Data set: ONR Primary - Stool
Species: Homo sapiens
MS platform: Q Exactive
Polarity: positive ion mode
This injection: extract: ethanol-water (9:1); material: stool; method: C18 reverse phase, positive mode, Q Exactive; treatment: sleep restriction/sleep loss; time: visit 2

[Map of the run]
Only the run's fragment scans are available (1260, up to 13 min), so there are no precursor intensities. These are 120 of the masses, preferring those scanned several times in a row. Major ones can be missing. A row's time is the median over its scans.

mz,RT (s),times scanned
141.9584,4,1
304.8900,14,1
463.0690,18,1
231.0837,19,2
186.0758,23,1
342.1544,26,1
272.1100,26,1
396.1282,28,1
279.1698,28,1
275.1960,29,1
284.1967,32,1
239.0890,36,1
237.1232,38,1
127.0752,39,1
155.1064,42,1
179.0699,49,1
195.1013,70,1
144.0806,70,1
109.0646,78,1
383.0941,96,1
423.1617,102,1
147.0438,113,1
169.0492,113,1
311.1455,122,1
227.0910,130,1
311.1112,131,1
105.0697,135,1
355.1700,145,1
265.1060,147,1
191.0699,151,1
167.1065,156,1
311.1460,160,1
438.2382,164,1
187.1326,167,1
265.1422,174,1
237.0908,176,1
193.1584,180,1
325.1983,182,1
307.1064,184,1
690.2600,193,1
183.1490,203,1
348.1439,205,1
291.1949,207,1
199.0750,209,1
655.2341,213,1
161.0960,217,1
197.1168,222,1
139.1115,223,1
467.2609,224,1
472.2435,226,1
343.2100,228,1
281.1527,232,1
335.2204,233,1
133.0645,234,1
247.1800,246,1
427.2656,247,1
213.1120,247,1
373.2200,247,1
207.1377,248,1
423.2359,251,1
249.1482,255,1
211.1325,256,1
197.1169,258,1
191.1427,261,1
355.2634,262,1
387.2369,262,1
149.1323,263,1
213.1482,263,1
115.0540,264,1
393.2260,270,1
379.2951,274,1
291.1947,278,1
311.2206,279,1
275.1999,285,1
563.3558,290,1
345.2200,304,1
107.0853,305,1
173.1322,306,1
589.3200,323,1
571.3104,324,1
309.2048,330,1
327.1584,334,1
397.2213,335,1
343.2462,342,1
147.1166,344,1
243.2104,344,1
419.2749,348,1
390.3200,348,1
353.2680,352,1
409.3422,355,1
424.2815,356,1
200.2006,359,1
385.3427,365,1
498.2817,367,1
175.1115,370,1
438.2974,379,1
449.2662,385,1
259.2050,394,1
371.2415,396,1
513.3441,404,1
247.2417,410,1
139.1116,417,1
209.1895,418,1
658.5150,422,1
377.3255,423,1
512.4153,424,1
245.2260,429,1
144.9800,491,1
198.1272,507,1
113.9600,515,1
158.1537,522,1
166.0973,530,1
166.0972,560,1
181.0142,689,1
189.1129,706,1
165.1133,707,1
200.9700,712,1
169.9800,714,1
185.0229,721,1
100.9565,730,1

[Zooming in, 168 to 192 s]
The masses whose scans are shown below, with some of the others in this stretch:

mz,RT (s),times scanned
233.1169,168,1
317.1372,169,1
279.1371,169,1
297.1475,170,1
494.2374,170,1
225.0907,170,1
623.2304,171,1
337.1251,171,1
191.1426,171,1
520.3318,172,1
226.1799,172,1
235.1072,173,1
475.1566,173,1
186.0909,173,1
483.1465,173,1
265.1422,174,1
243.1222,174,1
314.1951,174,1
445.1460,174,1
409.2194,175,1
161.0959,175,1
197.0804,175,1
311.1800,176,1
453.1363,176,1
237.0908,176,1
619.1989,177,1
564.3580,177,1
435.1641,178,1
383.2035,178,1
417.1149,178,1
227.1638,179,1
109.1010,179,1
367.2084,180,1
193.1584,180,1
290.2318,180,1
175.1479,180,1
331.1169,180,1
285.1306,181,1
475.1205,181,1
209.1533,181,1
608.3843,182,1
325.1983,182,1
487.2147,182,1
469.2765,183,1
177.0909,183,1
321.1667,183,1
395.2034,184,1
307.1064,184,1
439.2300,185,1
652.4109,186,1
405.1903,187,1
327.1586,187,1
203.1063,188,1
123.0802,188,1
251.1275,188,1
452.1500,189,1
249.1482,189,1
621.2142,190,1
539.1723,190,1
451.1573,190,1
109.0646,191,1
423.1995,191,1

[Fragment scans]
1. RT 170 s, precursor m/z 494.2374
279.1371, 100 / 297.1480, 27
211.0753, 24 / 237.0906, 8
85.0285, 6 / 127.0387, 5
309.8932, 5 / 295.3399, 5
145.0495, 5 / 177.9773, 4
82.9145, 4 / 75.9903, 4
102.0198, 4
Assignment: C25H36NO9+; most likely C25H32O9 as [M+NH4]+. No structure assigned. Some main peaks are unassigned, so the spectrum may be mixed.

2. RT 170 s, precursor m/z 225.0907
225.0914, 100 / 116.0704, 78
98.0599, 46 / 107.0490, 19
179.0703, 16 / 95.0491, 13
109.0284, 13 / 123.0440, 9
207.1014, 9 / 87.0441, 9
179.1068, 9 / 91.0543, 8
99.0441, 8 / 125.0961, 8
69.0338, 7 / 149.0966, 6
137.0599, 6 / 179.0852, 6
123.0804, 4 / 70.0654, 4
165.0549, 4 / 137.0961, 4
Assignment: Ion formula probably C15H13O2+.

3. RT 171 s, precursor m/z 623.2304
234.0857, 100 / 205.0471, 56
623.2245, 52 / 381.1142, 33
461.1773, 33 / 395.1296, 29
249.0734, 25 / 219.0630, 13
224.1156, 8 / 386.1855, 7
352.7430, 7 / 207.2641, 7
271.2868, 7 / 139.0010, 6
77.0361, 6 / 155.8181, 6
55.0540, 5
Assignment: Losses from the precursor: C6H10O5 to 461.1773. Low-mass fragments fit 55.0540 C4H7+. No confident formula. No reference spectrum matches.

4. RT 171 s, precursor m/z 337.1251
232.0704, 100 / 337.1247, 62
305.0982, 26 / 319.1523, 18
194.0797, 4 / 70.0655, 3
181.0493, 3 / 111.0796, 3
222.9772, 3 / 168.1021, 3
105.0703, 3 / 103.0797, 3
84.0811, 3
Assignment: C15H22NaO7+; most likely C15H22O7 as [M+Na]+. No structure assigned. Confidence 0.85.
Candidates for C15H22O7 [M+Na]+, with the chance of each:
- COc1cc(C=CCO)cc(OC)c1OC(CO)C(O)CO (in silico) 0.18
- something else 0.82
Peaks:
- m/z 337.1247 precursor
- m/z 232.0704 C11H13NaO4+•

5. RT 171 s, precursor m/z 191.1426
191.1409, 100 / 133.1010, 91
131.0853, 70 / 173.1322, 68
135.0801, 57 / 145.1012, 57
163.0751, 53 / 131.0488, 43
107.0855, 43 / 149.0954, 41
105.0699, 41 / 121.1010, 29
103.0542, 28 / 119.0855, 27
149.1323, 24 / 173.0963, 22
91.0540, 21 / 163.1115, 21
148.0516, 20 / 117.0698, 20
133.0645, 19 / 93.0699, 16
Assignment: Losses from the precursor: H2O to 173.1322, C3H6 to 149.0954, C2H6O to 145.1012, C4H8 to 135.0801. Formula candidates: C13H19O+, score 0.94. If C13H19O+: fragments: 173.1322 C13H17+, 163.1115 C11H15O+, 149.1323 C11H17+, 149.0954 C10H13O+, 145.1012 C11H13+, 135.0801 C9H11O+, 133.1010 C10H13+, 133.0645 C9H9O+, 131.0853 C10H11+, 121.1010 C9H13+, 119.0855 C9H11+, 117.0698 C9H9+, 107.0855 C8H11+, 105.0699 C8H9+, 103.0542 C8H7+, 93.0699 C7H9+, 91.0540 C7H7+. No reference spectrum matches.

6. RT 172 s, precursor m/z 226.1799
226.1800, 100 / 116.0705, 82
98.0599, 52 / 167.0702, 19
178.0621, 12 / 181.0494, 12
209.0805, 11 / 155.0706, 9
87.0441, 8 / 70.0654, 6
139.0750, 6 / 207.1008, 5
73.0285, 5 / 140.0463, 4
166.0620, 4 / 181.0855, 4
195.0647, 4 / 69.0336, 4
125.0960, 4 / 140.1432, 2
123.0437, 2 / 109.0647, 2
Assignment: Ion formula probably C13H24NO2+. Confidence 0.51.
Peaks:
- m/z 226.1800 precursor
- m/z 139.0750 C8H11O2+
- m/z 125.0960 C8H13O+
- m/z 116.0705 C5H10NO2+
- m/z 98.0599 C5H8NO+
- m/z 87.0441 C4H7O2+
- m/z 73.0285 C3H5O2+
- m/z 70.0654 C4H8N+
- m/z 69.0336 C4H5O+

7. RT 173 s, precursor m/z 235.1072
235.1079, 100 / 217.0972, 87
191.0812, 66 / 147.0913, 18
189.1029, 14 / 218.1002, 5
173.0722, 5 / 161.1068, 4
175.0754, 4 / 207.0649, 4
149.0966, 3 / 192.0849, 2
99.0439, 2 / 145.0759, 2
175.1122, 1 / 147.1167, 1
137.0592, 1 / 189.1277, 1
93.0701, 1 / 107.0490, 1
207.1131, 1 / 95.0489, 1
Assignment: Tentatively 4-(2-hydroxyethyl)-6,7-dimethyl-1H-quinoxaline-2,3-dione, Cc1cc2[nH]c(=O)c(=O)n(CCO)c2cc1C (C12H14N2O3, [M+H]+). Confidence 0.56.
Candidates for C12H14N2O3 [M+H]+, with the chance of each:
- 4-(2-hydroxyethyl)-6,7-dimethyl-1H-quinoxaline-2,3-dione, Cc1cc2[nH]c(=O)c(=O)n(CCO)c2cc1C 0.56
- something else 0.44
Peaks:
- m/z 235.1079 precursor
- m/z 217.0972 C12H13N2O2+
- m/z 191.0812 C10H11N2O2+
- m/z 189.1029 C11H13N2O+
- m/z 175.0754 C11H11O2+
- m/z 161.1068 C10H13N2+
- m/z 147.0913 C9H11N2+

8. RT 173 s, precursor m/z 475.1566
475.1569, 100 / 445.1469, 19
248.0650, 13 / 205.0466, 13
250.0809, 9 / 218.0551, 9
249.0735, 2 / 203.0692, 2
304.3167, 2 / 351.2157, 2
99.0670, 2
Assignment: C22H28NaO10+; most likely C22H28O10 as [M+Na]+. No structure assigned. Confidence 0.98.
Candidates for C22H28O10 [M+Na]+, with the chance of each:
- COc1cc(C(O)C(CO)Oc2c(OC)cc(C(=O)CCO)cc2OC)cc(OC)c1O (in silico) 0.11
- COc1cc(C(O)C(CO)Oc2c(OC)cc(C3OC3CO)cc2OC)cc(OC)c1O (in silico) 0.03
- something else 0.86
Peaks:
- m/z 475.1569 precursor
- m/z 445.1469 C21H26NaO9+
- m/z 250.0809 C11H15NaO5+•
- m/z 249.0735 C11H14NaO5+
- m/z 248.0650 C11H13NaO5+•
- m/z 218.0551 C10H11NaO4+•
- m/z 205.0466 C9H10NaO4+
- m/z 203.0692 C12H11O3+

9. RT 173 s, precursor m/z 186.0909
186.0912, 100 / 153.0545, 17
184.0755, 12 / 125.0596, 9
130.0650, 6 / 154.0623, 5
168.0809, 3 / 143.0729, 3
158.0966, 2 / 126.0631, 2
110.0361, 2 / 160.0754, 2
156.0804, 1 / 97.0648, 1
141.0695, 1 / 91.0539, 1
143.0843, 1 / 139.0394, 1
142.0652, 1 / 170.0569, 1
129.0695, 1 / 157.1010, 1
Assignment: Losses from the precursor: H2O to 168.0809, CO to 158.0966. Low-mass fragments fit 158.0966 C11H12N+, 156.0804 C11H10N+, 141.0695 C11H9+, 130.0650 C9H8N+, 97.0648 C6H9O+, 91.0539 C7H7+. Often a marker: 130.0650 (indole methylene); isomers are possible. No confident formula. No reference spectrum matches.

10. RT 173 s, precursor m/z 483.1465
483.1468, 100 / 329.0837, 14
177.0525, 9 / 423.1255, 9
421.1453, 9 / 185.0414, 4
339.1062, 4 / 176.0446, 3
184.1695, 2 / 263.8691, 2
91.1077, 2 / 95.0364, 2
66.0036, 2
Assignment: C20H28NaO12+; most likely C20H28O12 as [M+Na]+. No structure assigned. Confidence 0.92. Likely class: Saccharolipids.
Candidates for C20H28O12 [M+Na]+, with the chance of each:
- COc1ccc(OC2OC(COC(=O)CC(C)(O)CC(=O)O)C(O)C(O)C2O)cc1OC 0.18
- something else 0.82
Peaks:
- m/z 483.1468 precursor
- m/z 423.1255 C18H24NaO10+
- m/z 421.1453 C19H26NaO9+
- m/z 339.1062 C16H19O8+
- m/z 329.0837 C12H18NaO9+
- m/z 185.0414 C6H10NaO5+
- m/z 177.0525 C8H10NaO3+
- m/z 176.0446 C8H9NaO3+•

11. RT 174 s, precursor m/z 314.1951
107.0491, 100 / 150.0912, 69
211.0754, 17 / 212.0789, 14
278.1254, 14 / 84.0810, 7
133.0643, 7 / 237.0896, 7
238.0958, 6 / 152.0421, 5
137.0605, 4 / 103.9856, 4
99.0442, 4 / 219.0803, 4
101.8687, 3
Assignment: Low-mass fragments fit 150.0912 C9H12NO+, 107.0491 C7H7O+, 84.0810 C5H10N+. Formula candidates: C16H28NO5+, score 0.49. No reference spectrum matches.

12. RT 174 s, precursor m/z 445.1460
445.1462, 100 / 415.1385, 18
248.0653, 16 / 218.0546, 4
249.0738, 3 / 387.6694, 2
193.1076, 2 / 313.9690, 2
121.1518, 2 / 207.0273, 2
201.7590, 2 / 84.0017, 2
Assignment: Ion formula probably C21H26NaO9+. A better scan would help confirm this.

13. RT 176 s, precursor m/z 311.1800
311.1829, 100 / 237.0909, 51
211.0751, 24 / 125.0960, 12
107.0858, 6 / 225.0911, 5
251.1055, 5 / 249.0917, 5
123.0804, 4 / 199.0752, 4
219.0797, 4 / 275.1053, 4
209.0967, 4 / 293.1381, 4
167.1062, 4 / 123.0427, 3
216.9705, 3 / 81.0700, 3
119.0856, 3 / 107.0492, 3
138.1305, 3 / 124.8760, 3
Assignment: Low-mass fragments fit 125.0960 C8H13O+, 123.0804 C8H11O+, 119.0856 C9H11+, 107.0858 C8H11+, 107.0492 C7H7O+, 81.0700 C6H9+. No confident formula. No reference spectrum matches.

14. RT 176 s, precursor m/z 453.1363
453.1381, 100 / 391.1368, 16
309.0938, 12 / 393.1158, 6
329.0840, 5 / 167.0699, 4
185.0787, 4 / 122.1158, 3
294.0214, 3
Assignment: C19H26NaO11+; most likely C19H26O11 as [M+Na]+. No structure assigned. Confidence 0.92. Likely class: Saccharolipids.
Candidates for C19H26O11 [M+Na]+, with the chance of each:
- COc1ccc(OC2OC(COC(=O)CC(C)(O)CC(=O)O)C(O)C(O)C2O)cc1 (in silico) 0.21
- something else 0.79
Peaks:
- m/z 453.1381 precursor
- m/z 393.1158 C17H22NaO9+
- m/z 391.1368 C18H24NaO8+
- m/z 329.0840 C12H18NaO9+
- m/z 309.0938 C13H18NaO7+
- m/z 294.0214 C9H10O11+•
- m/z 185.0787 C7H14NaO4+
- m/z 167.0699 C9H11O3+

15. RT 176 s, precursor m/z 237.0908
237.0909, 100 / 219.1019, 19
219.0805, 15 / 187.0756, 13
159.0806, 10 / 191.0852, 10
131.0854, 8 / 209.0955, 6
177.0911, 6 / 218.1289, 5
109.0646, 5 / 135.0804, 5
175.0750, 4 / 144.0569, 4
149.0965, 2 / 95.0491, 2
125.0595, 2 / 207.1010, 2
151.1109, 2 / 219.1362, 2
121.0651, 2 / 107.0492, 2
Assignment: C16H13O2+; most likely C16H12O2 as [M+H]+. No structure assigned.

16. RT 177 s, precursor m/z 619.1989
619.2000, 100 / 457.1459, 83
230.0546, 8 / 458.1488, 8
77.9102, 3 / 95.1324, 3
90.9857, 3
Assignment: C28H36NaO14+; most likely C28H36O14 as [M+Na]+. No structure assigned. Confidence 0.96.
Candidates for C28H36O14 [M+Na]+, with the chance of each:
- COc1cc(C(=O)C2COC(c3cc(OC)c(OC4OC(CO)C(O)C(O)C4O)c(OC)c3)C2CO)cc(OC)c1O 0.16
- COc1cc(C=CCO)cc(OC)c1OC(CO)C(=O)c1cc(OC)c(OC2OC(CO)C(O)C(O)C2O)c(OC)c1 (in silico) 0.06
- something else 0.78
Peaks:
- m/z 619.2000 precursor
- m/z 457.1459 C22H26NaO9+
- m/z 230.0546 C11H11NaO4+•

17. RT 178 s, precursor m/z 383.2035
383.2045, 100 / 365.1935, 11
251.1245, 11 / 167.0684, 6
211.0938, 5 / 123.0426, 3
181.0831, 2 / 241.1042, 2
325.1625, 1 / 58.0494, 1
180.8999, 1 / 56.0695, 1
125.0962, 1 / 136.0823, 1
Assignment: Ion formula probably C18H32NaO7+. Confidence 0.88.
Peaks:
- m/z 383.2045 precursor
- m/z 365.1935 C18H30NaO6+
- m/z 325.1625 C15H26NaO6+
- m/z 251.1245 C12H20NaO4+
- m/z 241.1042 C10H18NaO5+
- m/z 211.0938 C9H16NaO4+
- m/z 181.0831 C8H14NaO3+
- m/z 167.0684 C7H12NaO3+
- m/z 125.0962 C8H13O+

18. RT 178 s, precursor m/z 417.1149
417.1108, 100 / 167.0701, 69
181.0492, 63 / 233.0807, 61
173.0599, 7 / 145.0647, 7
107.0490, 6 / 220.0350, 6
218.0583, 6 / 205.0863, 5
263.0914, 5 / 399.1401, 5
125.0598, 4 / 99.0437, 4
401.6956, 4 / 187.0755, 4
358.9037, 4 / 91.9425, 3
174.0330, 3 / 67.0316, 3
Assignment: Low-mass fragments fit 125.0598 C7H9O2+, 107.0490 C7H7O+, 99.0437 C5H7O2+. No confident formula. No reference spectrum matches.

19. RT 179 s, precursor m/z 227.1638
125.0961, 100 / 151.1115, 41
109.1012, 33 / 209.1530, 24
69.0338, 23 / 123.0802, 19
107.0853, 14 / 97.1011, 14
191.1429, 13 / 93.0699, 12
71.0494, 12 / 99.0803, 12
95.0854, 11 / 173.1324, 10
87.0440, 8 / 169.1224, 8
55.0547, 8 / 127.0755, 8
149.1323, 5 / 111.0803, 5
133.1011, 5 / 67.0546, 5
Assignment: C13H23O3+; most likely C13H22O3 as [M+H]+. No structure assigned. Confidence 0.78.
Peaks:
- m/z 209.1530 C13H21O2+
- m/z 191.1429 C13H19O+
- m/z 173.1324 C13H17+
- m/z 169.1224 C10H17O2+
- m/z 151.1115 C10H15O+
- m/z 149.1323 C11H17+
- m/z 133.1011 C10H13+
- m/z 127.0755 C7H11O2+
- m/z 125.0961 C8H13O+
- m/z 123.0802 C8H11O+
- m/z 111.0803 C7H11O+
- m/z 109.1012 C8H13+
- m/z 107.0853 C8H11+
- m/z 99.0803 C6H11O+
- m/z 97.1011 C7H13+
- m/z 95.0854 C7H11+
- m/z 93.0699 C7H9+
- m/z 87.0440 C4H7O2+
- m/z 71.0494 C4H7O+
- m/z 69.0338 C4H5O+
- m/z 67.0546 C5H7+
- m/z 55.0547 C4H7+

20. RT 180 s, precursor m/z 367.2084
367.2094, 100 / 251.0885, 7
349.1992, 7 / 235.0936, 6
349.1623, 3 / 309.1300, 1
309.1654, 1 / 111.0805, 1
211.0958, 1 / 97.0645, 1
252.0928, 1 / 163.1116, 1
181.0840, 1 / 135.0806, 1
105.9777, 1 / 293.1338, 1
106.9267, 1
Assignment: C18H32NaO6+; most likely C18H32O6 as [M+Na]+. No structure assigned. Confidence 0.93.
Peaks:
- m/z 367.2094 precursor
- m/z 349.1992 C18H30NaO5+
- m/z 309.1300 C14H22NaO6+
- m/z 251.0885 C11H16NaO5+
- m/z 235.0936 C11H16NaO4+
- m/z 211.0958 C11H15O4+
- m/z 181.0840 C8H14NaO3+
- m/z 163.1116 C11H15O+
- m/z 135.0806 C9H11O+
- m/z 111.0805 C7H11O+
- m/z 97.0645 C6H9O+

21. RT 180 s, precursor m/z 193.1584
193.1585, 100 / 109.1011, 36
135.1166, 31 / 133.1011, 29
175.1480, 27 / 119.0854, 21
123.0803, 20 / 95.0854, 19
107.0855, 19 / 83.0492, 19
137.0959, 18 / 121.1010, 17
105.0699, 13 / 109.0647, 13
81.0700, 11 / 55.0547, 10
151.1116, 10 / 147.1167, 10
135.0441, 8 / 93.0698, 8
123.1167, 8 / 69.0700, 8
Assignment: C13H21O+; most likely C13H20O as [M+H]+. No structure assigned. Confidence 0.84.
Peaks:
- m/z 193.1585 precursor
- m/z 175.1480 C13H19+
- m/z 151.1116 C10H15O+
- m/z 147.1167 C11H15+
- m/z 137.0959 C9H13O+
- m/z 135.1166 C10H15+
- m/z 133.1011 C10H13+
- m/z 123.1167 C9H15+
- m/z 123.0803 C8H11O+
- m/z 121.1010 C9H13+
- m/z 119.0854 C9H11+
- m/z 109.1011 C8H13+
- m/z 109.0647 C7H9O+
- m/z 107.0855 C8H11+
- m/z 105.0699 C8H9+
- m/z 95.0854 C7H11+
- m/z 93.0698 C7H9+
- m/z 83.0492 C5H7O+
- m/z 81.0700 C6H9+
- m/z 69.0700 C5H9+
- m/z 55.0547 C4H7+

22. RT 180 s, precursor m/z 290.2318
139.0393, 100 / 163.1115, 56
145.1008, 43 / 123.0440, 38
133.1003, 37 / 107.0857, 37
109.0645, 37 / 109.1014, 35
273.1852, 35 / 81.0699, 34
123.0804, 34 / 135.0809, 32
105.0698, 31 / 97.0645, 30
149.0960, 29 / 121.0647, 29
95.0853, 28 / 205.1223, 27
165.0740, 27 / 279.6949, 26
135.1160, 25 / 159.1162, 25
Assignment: Low-mass fragments fit 81.0699 C6H9+. No confident formula. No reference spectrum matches.

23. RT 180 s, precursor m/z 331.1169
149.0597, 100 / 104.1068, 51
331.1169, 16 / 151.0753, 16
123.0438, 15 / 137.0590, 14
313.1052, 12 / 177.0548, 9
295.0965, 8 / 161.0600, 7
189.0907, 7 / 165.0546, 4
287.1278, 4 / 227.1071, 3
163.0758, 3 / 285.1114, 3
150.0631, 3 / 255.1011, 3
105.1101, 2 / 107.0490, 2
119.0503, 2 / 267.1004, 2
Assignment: C18H19O6+; most likely C18H18O6 as [M+H]+. No structure assigned. Confidence 0.90.
Candidates for C18H18O6 [M+H]+, with the chance of each:
- 3,4-bis[(3,4-dihydroxyphenyl)methyl]oxolan-2-one, O=C1OCC(Cc2ccc(O)c(O)c2)C1Cc1ccc(O)c(O)c1 0.13
- O=C1OCC(Cc2cc(O)cc(O)c2)C1Cc1cc(O)cc(O)c1 (in silico) 0.06
- something else 0.81
Peaks:
- m/z 331.1169 precursor
- m/z 295.0965 C18H15O4+
- m/z 189.0907 C12H13O2+
- m/z 177.0548 C10H9O3+
- m/z 165.0546 C9H9O3+
- m/z 161.0600 C10H9O2+
- m/z 151.0753 C9H11O2+
- m/z 149.0597 C9H9O2+
- m/z 137.0590 C8H9O2+
- m/z 123.0438 C7H7O2+

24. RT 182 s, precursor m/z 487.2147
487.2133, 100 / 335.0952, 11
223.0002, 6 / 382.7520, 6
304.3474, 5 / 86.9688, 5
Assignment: Ion formula C21H36NaO11+; adduct and structure open. A better scan would help confirm this. Confidence 0.92.
Candidates for C21H36O11 [M+Na]+, with the chance of each:
- Linalool 3,6-oxide primeveroside, C=CC1(C)CCC(C(C)(C)OC2OC(COC3OCC(O)C(O)C3O)C(O)C(O)C2O)O1 0.18
- CC1(C)C2CC(OC3OC(COC4OCC(O)(CO)C4O)C(O)C(O)C3O)C1(C)CC2O 0.05
- CC1(C)C2CC(OC3OC(CO)C(O)C(O)C3OC3OCC(O)(CO)C3O)C1(C)CC2O 0.05
- CC1(C)C2CC(OC3OC(CO)C(OC4OCC(O)(CO)C4O)C(O)C3O)C1(C)CC2O 0.05
- CC1(C)C2CC(O)C1(C)C(OC1OC(COC3OCC(O)(CO)C3O)C(O)C(O)C1O)C2 0.03
- something else 0.64
Peaks:
- m/z 487.2133 precursor
- m/z 335.0952 C11H20NaO10+

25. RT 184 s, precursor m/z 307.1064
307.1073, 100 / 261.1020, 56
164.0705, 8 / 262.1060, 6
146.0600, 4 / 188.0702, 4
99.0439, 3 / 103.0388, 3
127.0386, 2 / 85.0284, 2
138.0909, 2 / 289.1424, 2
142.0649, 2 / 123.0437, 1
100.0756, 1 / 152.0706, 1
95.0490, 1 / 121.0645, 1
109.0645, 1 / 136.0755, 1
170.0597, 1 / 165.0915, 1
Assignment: C18H15N2O3+; most likely C18H14N2O3 as [M+H]+. No structure assigned. Confidence 0.83.
Peaks:
- m/z 307.1073 precursor
- m/z 261.1020 C17H13N2O+
- m/z 188.0702 C11H10NO2+
- m/z 164.0705 C9H10NO2+
- m/z 146.0600 C9H8NO+
- m/z 127.0386 C6H7O3+
- m/z 103.0388 C4H7O3+
- m/z 99.0439 C5H7O2+
- m/z 85.0284 C4H5O2+

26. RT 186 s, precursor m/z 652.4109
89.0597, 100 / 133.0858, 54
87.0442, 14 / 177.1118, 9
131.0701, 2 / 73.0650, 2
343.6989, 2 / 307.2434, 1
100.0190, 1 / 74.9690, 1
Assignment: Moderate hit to HO-PEG14-OH, OCCOCCOCCOCCOCCOCCOCCOCCOCCOCCOCCOCCOCCOCCO; C28H58O15 as [M+NH4]+. The formula is firmer than the structure.
Peaks:
- m/z 177.1118 C8H17O4+
- m/z 133.0858 C6H13O3+
- m/z 131.0701 C6H11O3+
- m/z 89.0597 C4H9O2+
- m/z 87.0442 C4H7O2+
- m/z 73.0650 C4H9O+

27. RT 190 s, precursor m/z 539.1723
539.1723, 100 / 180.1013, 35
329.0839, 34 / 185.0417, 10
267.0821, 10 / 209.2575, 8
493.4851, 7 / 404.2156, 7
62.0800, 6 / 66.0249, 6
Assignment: Ion formula probably C23H32NaO13+.

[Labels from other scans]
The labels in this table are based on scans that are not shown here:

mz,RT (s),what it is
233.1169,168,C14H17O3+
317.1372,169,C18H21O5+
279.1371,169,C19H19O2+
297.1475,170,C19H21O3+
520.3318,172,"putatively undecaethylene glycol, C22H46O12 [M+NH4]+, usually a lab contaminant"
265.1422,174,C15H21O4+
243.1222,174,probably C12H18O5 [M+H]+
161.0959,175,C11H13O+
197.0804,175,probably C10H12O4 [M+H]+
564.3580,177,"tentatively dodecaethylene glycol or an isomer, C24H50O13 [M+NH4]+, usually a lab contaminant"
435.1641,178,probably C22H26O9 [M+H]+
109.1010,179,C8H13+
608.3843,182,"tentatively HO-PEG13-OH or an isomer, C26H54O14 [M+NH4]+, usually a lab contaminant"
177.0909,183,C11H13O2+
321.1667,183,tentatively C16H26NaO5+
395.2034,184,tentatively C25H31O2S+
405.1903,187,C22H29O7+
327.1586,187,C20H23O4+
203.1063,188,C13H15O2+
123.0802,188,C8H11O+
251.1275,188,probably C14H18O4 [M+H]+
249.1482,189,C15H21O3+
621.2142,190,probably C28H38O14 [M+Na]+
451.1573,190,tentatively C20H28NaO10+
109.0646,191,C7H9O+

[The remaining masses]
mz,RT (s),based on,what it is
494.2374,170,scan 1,probably C25H32O9 [M+NH4]+ (the spectrum may be mixed)
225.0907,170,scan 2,tentatively C15H13O2+
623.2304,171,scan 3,unknown
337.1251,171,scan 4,probably C15H22O7 [M+Na]+
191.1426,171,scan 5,unknown
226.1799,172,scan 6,tentatively C13H24NO2+
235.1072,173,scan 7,"tentatively 4-(2-hydroxyethyl)-6,7-dimethyl-1H-quinoxaline-2,3-dione, C12H14N2O3 [M+H]+"
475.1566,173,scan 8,probably C22H28O10 [M+Na]+
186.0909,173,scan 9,unknown
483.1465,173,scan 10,probably C20H28O12 [M+Na]+
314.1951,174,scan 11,unknown
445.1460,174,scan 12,tentatively C21H26NaO9+
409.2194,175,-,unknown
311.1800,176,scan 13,unknown
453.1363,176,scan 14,probably C19H26O11 [M+Na]+
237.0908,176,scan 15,probably C16H12O2 [M+H]+
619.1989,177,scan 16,probably C28H36O14 [M+Na]+
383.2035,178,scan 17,tentatively C18H32NaO7+
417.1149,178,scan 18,unknown
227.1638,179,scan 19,probably C13H22O3 [M+H]+
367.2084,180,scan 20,probably C18H32O6 [M+Na]+
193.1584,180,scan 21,probably C13H20O [M+H]+
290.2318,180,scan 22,unknown
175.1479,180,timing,probably [M+H-H2O]+ of the molecule that gives 193.1584 (C13H20O)
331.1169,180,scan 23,probably C18H18O6 [M+H]+
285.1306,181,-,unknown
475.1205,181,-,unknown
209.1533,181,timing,probably [M+H-H2O]+ of the molecule that gives 227.1638 (C13H22O3)
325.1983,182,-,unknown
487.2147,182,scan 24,probably C21H36NaO11+
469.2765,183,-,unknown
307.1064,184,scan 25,probably C18H14N2O3 [M+H]+
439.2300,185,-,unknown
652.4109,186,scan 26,"tentatively HO-PEG14-OH or an isomer, C28H58O15 [M+NH4]+, usually a lab contaminant"
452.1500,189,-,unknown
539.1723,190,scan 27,tentatively C23H32NaO13+
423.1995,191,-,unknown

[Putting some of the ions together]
- At 179 s, 2 masses probably come from one molecule, C13H22O3: 227.1638 [M+H]+ and 209.1533 [M+H-H2O]+.
- At 180 s, 2 masses probably come from one molecule, C13H20O: 193.1584 [M+H]+ and 175.1479 [M+H-H2O]+.